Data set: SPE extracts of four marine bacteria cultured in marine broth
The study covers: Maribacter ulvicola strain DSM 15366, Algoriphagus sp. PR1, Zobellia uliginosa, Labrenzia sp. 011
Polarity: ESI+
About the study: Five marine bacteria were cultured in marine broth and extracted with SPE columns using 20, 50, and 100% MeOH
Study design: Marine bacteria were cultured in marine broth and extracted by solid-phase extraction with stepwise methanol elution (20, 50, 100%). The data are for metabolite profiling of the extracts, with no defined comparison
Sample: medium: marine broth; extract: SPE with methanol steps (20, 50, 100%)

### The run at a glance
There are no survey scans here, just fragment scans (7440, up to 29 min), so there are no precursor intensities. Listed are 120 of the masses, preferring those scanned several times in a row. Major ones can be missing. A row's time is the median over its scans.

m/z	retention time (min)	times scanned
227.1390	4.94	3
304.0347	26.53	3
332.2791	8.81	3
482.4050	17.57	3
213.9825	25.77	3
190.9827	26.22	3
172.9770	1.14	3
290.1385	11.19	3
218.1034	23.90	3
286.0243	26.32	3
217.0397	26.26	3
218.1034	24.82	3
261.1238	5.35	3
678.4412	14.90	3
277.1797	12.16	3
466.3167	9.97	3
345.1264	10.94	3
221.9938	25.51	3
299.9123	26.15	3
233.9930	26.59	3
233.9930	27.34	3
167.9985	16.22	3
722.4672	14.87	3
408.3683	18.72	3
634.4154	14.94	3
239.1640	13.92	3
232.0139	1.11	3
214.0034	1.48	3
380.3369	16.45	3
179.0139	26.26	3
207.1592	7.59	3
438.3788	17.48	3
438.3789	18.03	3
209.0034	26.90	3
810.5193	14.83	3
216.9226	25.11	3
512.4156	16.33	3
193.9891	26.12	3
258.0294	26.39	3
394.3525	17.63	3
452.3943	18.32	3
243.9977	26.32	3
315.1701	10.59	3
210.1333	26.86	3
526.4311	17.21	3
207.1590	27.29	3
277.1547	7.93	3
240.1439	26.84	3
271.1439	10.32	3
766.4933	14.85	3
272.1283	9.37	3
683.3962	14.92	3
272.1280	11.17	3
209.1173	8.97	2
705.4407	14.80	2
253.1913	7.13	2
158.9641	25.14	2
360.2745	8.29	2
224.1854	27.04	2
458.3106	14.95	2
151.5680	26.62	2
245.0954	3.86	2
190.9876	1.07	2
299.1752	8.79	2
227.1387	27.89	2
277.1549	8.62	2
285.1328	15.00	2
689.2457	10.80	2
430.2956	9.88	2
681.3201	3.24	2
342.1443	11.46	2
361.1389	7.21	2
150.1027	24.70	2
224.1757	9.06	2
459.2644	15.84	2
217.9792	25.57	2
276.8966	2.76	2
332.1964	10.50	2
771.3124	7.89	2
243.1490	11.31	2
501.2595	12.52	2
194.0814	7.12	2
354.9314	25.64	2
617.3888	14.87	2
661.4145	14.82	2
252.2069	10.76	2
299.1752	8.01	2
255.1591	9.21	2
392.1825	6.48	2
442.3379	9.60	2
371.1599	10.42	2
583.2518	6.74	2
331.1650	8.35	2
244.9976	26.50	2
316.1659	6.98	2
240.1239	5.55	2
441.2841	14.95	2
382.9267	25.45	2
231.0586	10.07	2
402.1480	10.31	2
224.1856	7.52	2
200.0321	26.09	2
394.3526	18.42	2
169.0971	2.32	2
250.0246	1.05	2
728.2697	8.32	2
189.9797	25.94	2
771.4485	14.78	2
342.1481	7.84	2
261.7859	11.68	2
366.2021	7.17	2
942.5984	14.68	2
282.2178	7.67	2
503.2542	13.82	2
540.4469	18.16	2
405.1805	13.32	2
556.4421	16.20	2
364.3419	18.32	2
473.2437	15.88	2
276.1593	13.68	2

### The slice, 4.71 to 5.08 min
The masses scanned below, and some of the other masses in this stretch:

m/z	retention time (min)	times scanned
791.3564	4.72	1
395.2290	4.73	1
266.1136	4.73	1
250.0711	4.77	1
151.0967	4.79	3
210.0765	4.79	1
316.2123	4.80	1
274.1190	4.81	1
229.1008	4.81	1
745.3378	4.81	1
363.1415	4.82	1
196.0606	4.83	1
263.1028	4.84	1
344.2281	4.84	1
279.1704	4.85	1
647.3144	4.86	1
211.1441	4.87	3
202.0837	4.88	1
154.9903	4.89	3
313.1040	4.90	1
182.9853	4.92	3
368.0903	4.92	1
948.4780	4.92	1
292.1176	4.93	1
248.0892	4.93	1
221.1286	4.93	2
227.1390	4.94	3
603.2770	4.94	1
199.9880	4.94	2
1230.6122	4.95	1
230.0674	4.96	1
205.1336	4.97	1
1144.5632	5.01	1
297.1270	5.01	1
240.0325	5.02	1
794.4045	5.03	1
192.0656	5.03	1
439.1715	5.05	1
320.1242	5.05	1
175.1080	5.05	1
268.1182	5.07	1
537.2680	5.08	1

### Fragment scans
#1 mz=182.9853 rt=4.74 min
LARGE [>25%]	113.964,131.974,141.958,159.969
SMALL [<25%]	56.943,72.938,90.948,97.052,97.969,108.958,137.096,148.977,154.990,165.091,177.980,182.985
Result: Likely inorganic or metal-containing ion. (p = 0.80)

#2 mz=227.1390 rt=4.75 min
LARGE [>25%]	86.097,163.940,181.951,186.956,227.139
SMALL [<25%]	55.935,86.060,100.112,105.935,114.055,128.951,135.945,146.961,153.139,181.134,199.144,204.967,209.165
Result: C11H19N2O3+; most likely C11H18N2O3 as [M+H]+. No structure assigned.

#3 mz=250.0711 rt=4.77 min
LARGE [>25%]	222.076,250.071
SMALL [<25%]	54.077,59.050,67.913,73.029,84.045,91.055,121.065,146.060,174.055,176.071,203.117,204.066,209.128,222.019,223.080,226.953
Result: Ion formula probably C12H12NO5+. (p = 0.81).
Annotated peaks:
174.055 C10H8NO2+
176.071 C10H10NO2+
222.076 C11H12NO4+
250.071 C12H12NO5+ precursor

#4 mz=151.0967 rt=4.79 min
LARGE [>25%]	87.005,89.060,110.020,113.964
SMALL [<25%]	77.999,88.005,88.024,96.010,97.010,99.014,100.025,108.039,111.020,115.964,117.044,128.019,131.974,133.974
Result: Ion formula probably C6H15O4+. Some main peaks are unassigned, so the spectrum may be mixed.

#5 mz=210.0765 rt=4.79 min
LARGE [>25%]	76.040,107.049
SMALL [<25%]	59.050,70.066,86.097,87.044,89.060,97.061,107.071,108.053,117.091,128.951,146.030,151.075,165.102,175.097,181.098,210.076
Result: Likely 4-Hydroxyphenylacetylglycine, O=C(O)CNC(=O)Cc1ccc(O)cc1 (C10H11NO4, [M+H]+). (p = 0.80).
Structure candidates for C10H11NO4 [M+H]+, most likely first:
4-Hydroxyphenylacetylglycine, O=C(O)CNC(=O)Cc1ccc(O)cc1: 80%
something else: 20%
Annotated peaks:
59.050 C3H7O+
70.066 C4H8N+
76.040 C2H6NO2+
87.044 C4H7O2+
107.049 C7H7O+ hydroxybenzyl
210.076 C10H12NO4+ precursor

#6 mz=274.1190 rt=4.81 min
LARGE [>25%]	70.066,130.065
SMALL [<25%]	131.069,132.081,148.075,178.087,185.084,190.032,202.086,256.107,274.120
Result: C14H16N3O3+; most likely C14H15N3O3 as [M+H]+. No structure assigned. (p = 0.70).
Annotated peaks:
70.066 C4H8N+
130.065 C9H8N+
178.087 C10H12NO2+
256.107 C14H14N3O2+
274.120 C14H16N3O3+ precursor

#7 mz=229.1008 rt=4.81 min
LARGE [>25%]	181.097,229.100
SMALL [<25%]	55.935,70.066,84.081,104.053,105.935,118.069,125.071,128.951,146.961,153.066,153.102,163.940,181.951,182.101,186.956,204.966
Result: Tentatively cyclo(methionylpropyl), CSCCC1NC(=O)C2CCCN2C1=O or a related isomer (C10H16N2O2S, [M+H]+). (p = 0.58).
Annotated peaks:
70.066 C4H8N+
125.071 C6H9N2O+
153.102 C8H13N2O+
181.097 C9H13N2O2+
229.100 C10H17N2O2S+ precursor

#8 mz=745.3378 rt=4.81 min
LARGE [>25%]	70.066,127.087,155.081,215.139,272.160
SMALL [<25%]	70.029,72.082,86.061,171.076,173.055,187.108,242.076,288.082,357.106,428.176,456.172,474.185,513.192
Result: Fragments with one fitting formula: 173.055 C6H9N2O4+, 171.076 C7H11N2O3+, 127.087 C6H11N2O+, 86.061 C4H8NO+, 72.082 C4H10N+, 70.066 C4H8N+, 70.029 C3H4NO+. Commonly read as 70.066 (proline immonium), though other structures fit.

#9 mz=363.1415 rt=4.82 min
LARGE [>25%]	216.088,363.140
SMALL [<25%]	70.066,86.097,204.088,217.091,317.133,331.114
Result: Losses from the precursor: CH4O to 331.114. Fragments with one fitting formula: 70.066 C4H8N+. Candidate ion formulas, none certain: C14H23N2O9+, score 0.22.

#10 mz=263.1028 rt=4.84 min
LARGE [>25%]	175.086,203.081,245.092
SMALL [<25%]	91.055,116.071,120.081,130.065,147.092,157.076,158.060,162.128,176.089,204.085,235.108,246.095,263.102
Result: Tentatively O=C(O)CC1NC(=O)C(Cc2ccccc2)NC1=O or a related isomer (C13H14N2O4, [M+H]+). (p = 0.65).
Annotated peaks:
91.055 C7H7+
120.081 C8H10N+
130.065 C9H8N+
157.076 C10H9N2+
175.086 C10H11N2O+
203.081 C11H11N2O2+
245.092 C13H13N2O3+
263.102 C13H15N2O4+ precursor

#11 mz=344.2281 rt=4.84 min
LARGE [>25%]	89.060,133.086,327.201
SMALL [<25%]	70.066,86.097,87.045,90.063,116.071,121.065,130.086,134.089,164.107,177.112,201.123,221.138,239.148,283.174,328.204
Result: heptaethylene glycol, OCCOCCOCCOCCOCCOCCOCCO; C14H30O8, [M+NH4]+. No standard was run. (p = 0.96).
Structure candidates for C14H30O8 [M+NH4]+, most likely first:
heptaethylene glycol, OCCOCCOCCOCCOCCOCCOCCO: 96%
something else: 4%
Annotated peaks:
89.060 C4H9O2+
133.086 C6H13O3+
177.112 C8H17O4+
327.201 C14H31O8+

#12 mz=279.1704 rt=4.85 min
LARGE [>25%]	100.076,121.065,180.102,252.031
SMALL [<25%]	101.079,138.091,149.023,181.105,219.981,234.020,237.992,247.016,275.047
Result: C15H23N2O3+; most likely C15H22N2O3 as [M+H]+. No structure assigned. (p = 0.74).
Structure candidates for C15H22N2O3 [M+H]+, most likely first:
N-[(4-methoxyphenyl)methyl]-3-morpholin-4-ylpropanamide, COc1ccc(CNC(=O)CCN2CCOCC2)cc1: 7%
N-[2-(4-hydroxyphenyl)ethyl]-3-morpholin-4-ylpropanamide, O=C(CCN1CCOCC1)NCCc1ccc(O)cc1: 6%
something else: 87%
Annotated peaks:
100.076 C5H10NO+
121.065 C8H9O+
138.091 C8H12NO+
149.023 C8H5O3+
180.102 C10H14NO2+

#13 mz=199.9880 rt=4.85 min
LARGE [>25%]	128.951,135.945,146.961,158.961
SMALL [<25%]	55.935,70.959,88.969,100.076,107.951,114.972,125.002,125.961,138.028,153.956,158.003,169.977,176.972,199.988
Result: Likely inorganic or metal-containing ion. (p = 0.80)

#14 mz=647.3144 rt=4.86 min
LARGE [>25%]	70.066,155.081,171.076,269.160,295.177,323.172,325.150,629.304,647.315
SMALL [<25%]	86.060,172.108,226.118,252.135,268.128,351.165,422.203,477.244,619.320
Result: Losses from the precursor: H2O to 629.304, CO to 619.320. Candidate ion formulas, none certain: C35H41F2N6O4+, score 0.71; C28H47N4O13+, score 0.27. The first would be C35H40F2N6O4 as [M+H]+. If C35H41F2N6O4+: assigned ions: 629.304 C35H39F2N6O3+, 619.320 C34H41F2N6O3+, 351.165 C22H21F2N2+, 325.150 C20H19F2N2+, 323.172 C15H23N4O4+, 269.160 C12H21N4O3+, 226.118 C10H16N3O3+, 172.108 C7H14N3O2+, 171.076 C7H11N2O3+, 155.081 C7H11N2O2+, 86.060 C4H8NO+, 70.066 C4H8N+.

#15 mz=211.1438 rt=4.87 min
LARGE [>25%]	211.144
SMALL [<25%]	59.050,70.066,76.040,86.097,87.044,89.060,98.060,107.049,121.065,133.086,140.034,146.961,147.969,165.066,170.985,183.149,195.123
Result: Ion formula C11H19N2O2+; adduct and structure open. (p = 0.95).
Annotated peaks:
59.050 C3H7O+
70.066 C4H8N+
76.040 C2H6NO2+
86.097 C5H12N+
87.044 C4H7O2+
98.060 C5H8NO+
107.049 C7H7O+
121.065 C8H9O+
183.149 C10H19N2O+
211.144 C11H19N2O2+ precursor

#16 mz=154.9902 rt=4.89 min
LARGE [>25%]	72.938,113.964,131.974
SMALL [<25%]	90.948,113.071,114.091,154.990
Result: Likely inorganic or metal-containing ion. (p = 0.80)

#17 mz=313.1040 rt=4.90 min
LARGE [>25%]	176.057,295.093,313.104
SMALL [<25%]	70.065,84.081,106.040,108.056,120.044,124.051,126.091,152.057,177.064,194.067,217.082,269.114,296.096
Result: C14H12N6O3, seen as [M+H]+. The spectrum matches Pteroic acid, Nc1nc(=O)c2nc(CNc3ccc(C(=O)O)cc3)cnc2[nH]1 (MSI level 2).
Annotated peaks:
106.040 C5H4N3+
108.056 C5H6N3+
120.044 C7H6NO+
152.057 C5H6N5O+
176.057 C7H6N5O+
194.067 C7H8N5O2+
269.114 C13H13N6O+
295.093 C14H11N6O2+
313.104 C14H13N6O3+ precursor

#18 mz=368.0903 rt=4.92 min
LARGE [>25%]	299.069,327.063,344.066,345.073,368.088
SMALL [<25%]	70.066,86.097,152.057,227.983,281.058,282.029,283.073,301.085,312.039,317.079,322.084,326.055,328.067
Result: Fragments with one fitting formula: 86.097 C5H12N+, 70.066 C4H8N+.

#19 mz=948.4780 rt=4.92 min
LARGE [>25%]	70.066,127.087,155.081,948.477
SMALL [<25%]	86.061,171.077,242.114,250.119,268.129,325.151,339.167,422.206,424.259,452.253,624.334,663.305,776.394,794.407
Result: Fragments with one fitting formula: 127.087 C6H11N2O+, 86.061 C4H8NO+, 70.066 C4H8N+. Commonly read as 70.066 (proline immonium), though other structures fit.

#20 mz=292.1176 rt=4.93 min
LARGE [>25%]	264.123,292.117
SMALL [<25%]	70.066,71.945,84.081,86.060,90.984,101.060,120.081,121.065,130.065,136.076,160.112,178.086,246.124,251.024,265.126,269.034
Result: Losses from the precursor: CO to 264.123. Candidate ion formulas, none certain: C15H18NO5+, score 0.89. The first would be C15H17NO5 as [M+H]+.

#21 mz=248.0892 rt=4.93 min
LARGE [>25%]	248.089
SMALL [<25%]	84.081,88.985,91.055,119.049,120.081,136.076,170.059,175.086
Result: Likely Etilevodopa, CCOC(=O)C(N)Cc1ccc(O)c(O)c1 (C11H15NO4, [M+Na]+). (p = 0.78).
Structure candidates for C11H15NO4 [M+Na]+, most likely first:
Etilevodopa, CCOC(=O)C(N)Cc1ccc(O)c(O)c1: 78%
something else: 22%
Annotated peaks:
84.081 C5H10N+
91.055 C7H7+ benzyl/tropylium
119.049 C8H7O+
120.081 C8H10N+ phenylalanine immonium
136.076 C8H10NO+ tyrosine immonium
170.059 C11H8NO+
248.089 C11H15NNaO4+ precursor

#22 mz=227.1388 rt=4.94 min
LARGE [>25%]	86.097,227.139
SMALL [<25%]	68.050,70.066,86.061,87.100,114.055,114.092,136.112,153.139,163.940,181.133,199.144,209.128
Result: C11H19N2O3+; most likely C11H18N2O3 as [M+H]+. No structure assigned. (p = 0.97).
Structure candidates for C11H18N2O3 [M+H]+, most likely first:
CC(C)CC1NC(=O)C2C(O)CCN2C1=O: 27%
cyclo(L-Leu-L-4-Hyp), CC(C)CC1NC(=O)C2CC(O)CN2C1=O: 12%
cyclo(2-Hydroxy-Pro-Leu), CC(C)CC1NC(=O)C2(O)CCCN2C1=O: 9%
CCC(C)C1NC(=O)C2C(O)CCN2C1=O: 6%
CC(C)CC1N=C(O)C2CCC(O)N2C1=O: 6%
something else: 40%
Annotated peaks:
68.050 C4H6N+
70.066 C4H8N+
86.061 C4H8NO+
86.097 C5H12N+
114.055 C5H8NO2+
136.112 C9H14N+
153.139 C9H17N2+
181.133 C10H17N2O+
199.144 C10H19N2O2+
209.128 C11H17N2O2+
227.139 C11H19N2O3+ precursor

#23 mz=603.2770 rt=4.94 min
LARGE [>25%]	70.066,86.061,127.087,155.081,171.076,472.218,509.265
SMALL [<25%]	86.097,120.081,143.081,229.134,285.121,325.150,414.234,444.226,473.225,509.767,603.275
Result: C28H39N6O9+; most likely C28H38N6O9 as [M+H]+. No structure assigned. (p = 0.96).
Annotated peaks:
70.066 C4H8N+
86.061 C4H8NO+
86.097 C5H12N+
120.081 C8H10N+
127.087 C6H11N2O+
143.081 C6H11N2O2+
155.081 C7H11N2O2+
171.076 C7H11N2O3+
229.134 C14H17N2O+
414.234 C18H32N5O6+
472.218 C23H30N5O6+
473.225 C20H33N4O9+
509.265 C27H35N5O5+•
603.275 C28H39N6O9+ precursor

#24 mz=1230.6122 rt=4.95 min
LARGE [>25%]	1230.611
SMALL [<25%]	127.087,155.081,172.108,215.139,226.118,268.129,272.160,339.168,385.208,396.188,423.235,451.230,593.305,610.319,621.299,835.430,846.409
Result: Fragments with one fitting formula: 172.108 C7H14N3O2+, 127.087 C6H11N2O+.

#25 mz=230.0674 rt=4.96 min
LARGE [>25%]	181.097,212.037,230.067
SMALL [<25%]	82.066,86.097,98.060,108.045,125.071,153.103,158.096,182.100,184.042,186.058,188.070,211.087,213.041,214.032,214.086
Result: Fragments with one fitting formula: 125.071 C6H9N2O+, 82.066 C5H8N+.

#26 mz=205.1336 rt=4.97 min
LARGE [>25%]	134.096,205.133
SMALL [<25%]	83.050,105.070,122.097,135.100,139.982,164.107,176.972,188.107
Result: C12H17N2O+; most likely C12H16N2O as [M+H]+. No structure assigned. (p = 0.94).
Structure candidates for C12H16N2O [M+H]+, most likely first:
N-(2-phenylethyl)azetidine-2-carboxamide, O=C(NCCc1ccccc1)C1CCN1: 23%
3-amino-1-(2-phenylethyl)pyrrolidin-2-one, NC1CCN(CCc2ccccc2)C1=O: 3%
something else: 74%
Annotated peaks:
105.070 C8H9+
122.097 C8H12N+
134.096 C9H12N+
164.107 C10H14NO+
205.133 C12H17N2O+ precursor

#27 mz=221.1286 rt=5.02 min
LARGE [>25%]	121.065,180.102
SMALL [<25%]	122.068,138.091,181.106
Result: Ion formula C12H17N2O2+; adduct and structure open. (p = 1.00).
Annotated peaks:
121.065 C8H9O+
138.091 C8H12NO+
180.102 C10H14NO2+

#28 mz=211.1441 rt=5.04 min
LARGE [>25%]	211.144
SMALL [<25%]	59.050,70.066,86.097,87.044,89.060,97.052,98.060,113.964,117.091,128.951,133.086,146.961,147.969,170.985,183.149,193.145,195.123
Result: C11H19N2O2+; most likely C11H18N2O2 as [M+H]+. No structure assigned. (p = 0.95). Class: Carboxylic acids and derivatives.
Annotated peaks:
59.050 C3H7O+
70.066 C4H8N+
86.097 C5H12N+
87.044 C4H7O2+
98.060 C5H8NO+
117.091 C6H13O2+
183.149 C10H19N2O+
211.144 C11H19N2O2+ precursor

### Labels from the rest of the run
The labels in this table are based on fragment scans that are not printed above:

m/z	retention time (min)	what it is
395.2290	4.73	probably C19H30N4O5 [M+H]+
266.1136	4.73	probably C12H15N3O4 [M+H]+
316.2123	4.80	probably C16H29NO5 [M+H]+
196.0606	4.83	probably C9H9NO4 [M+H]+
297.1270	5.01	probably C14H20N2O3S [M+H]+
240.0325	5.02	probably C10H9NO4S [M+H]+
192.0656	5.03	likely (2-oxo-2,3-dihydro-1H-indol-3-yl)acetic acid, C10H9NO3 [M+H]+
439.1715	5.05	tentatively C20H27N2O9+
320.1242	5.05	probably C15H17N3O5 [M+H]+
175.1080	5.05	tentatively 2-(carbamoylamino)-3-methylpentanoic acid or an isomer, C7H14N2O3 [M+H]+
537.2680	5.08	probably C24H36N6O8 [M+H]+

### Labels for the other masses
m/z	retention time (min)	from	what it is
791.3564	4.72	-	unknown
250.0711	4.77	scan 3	tentatively C12H12NO5+
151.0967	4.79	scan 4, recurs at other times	tentatively C6H15O4+ (the spectrum may be mixed) (perhaps background, or a peak's tail)
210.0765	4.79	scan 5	likely 4-Hydroxyphenylacetylglycine, C10H11NO4 [M+H]+
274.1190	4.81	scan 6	probably C14H15N3O3 [M+H]+
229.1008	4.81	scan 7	tentatively cyclo(methionylpropyl) or an isomer, C10H16N2O2S [M+H]+
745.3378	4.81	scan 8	unknown
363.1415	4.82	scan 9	unknown
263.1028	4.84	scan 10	tentatively O=C(O)CC1NC(=O)C(Cc2ccccc2)NC1=O or an isomer, C13H14N2O4 [M+H]+
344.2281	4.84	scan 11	heptaethylene glycol, C14H30O8 [M+NH4]+, usually a lab contaminant
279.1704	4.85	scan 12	probably C15H22N2O3 [M+H]+
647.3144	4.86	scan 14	unknown
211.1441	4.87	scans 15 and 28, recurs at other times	probably C11H18N2O2 [M+H]+ (perhaps background, or a peak's tail)
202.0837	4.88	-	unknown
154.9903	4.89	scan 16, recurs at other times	probably an inorganic or metal-containing ion (perhaps background, or a peak's tail)
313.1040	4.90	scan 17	putatively Pteroic acid, C14H12N6O3 [M+H]+
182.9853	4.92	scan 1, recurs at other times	probably an inorganic or metal-containing ion (perhaps background, or a peak's tail)
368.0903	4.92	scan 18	unknown
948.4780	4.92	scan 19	unknown
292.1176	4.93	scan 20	unknown
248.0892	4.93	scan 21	likely Etilevodopa, C11H15NO4 [M+Na]+
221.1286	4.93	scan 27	C12H17N2O2+
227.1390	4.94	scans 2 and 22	probably C11H18N2O3 [M+H]+
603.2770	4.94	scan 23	probably C28H38N6O9 [M+H]+
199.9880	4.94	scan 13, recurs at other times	probably an inorganic or metal-containing ion (perhaps background, or a peak's tail)
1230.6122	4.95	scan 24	unknown
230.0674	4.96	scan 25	unknown
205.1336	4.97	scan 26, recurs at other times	probably C12H16N2O [M+H]+ (perhaps background, or a peak's tail)
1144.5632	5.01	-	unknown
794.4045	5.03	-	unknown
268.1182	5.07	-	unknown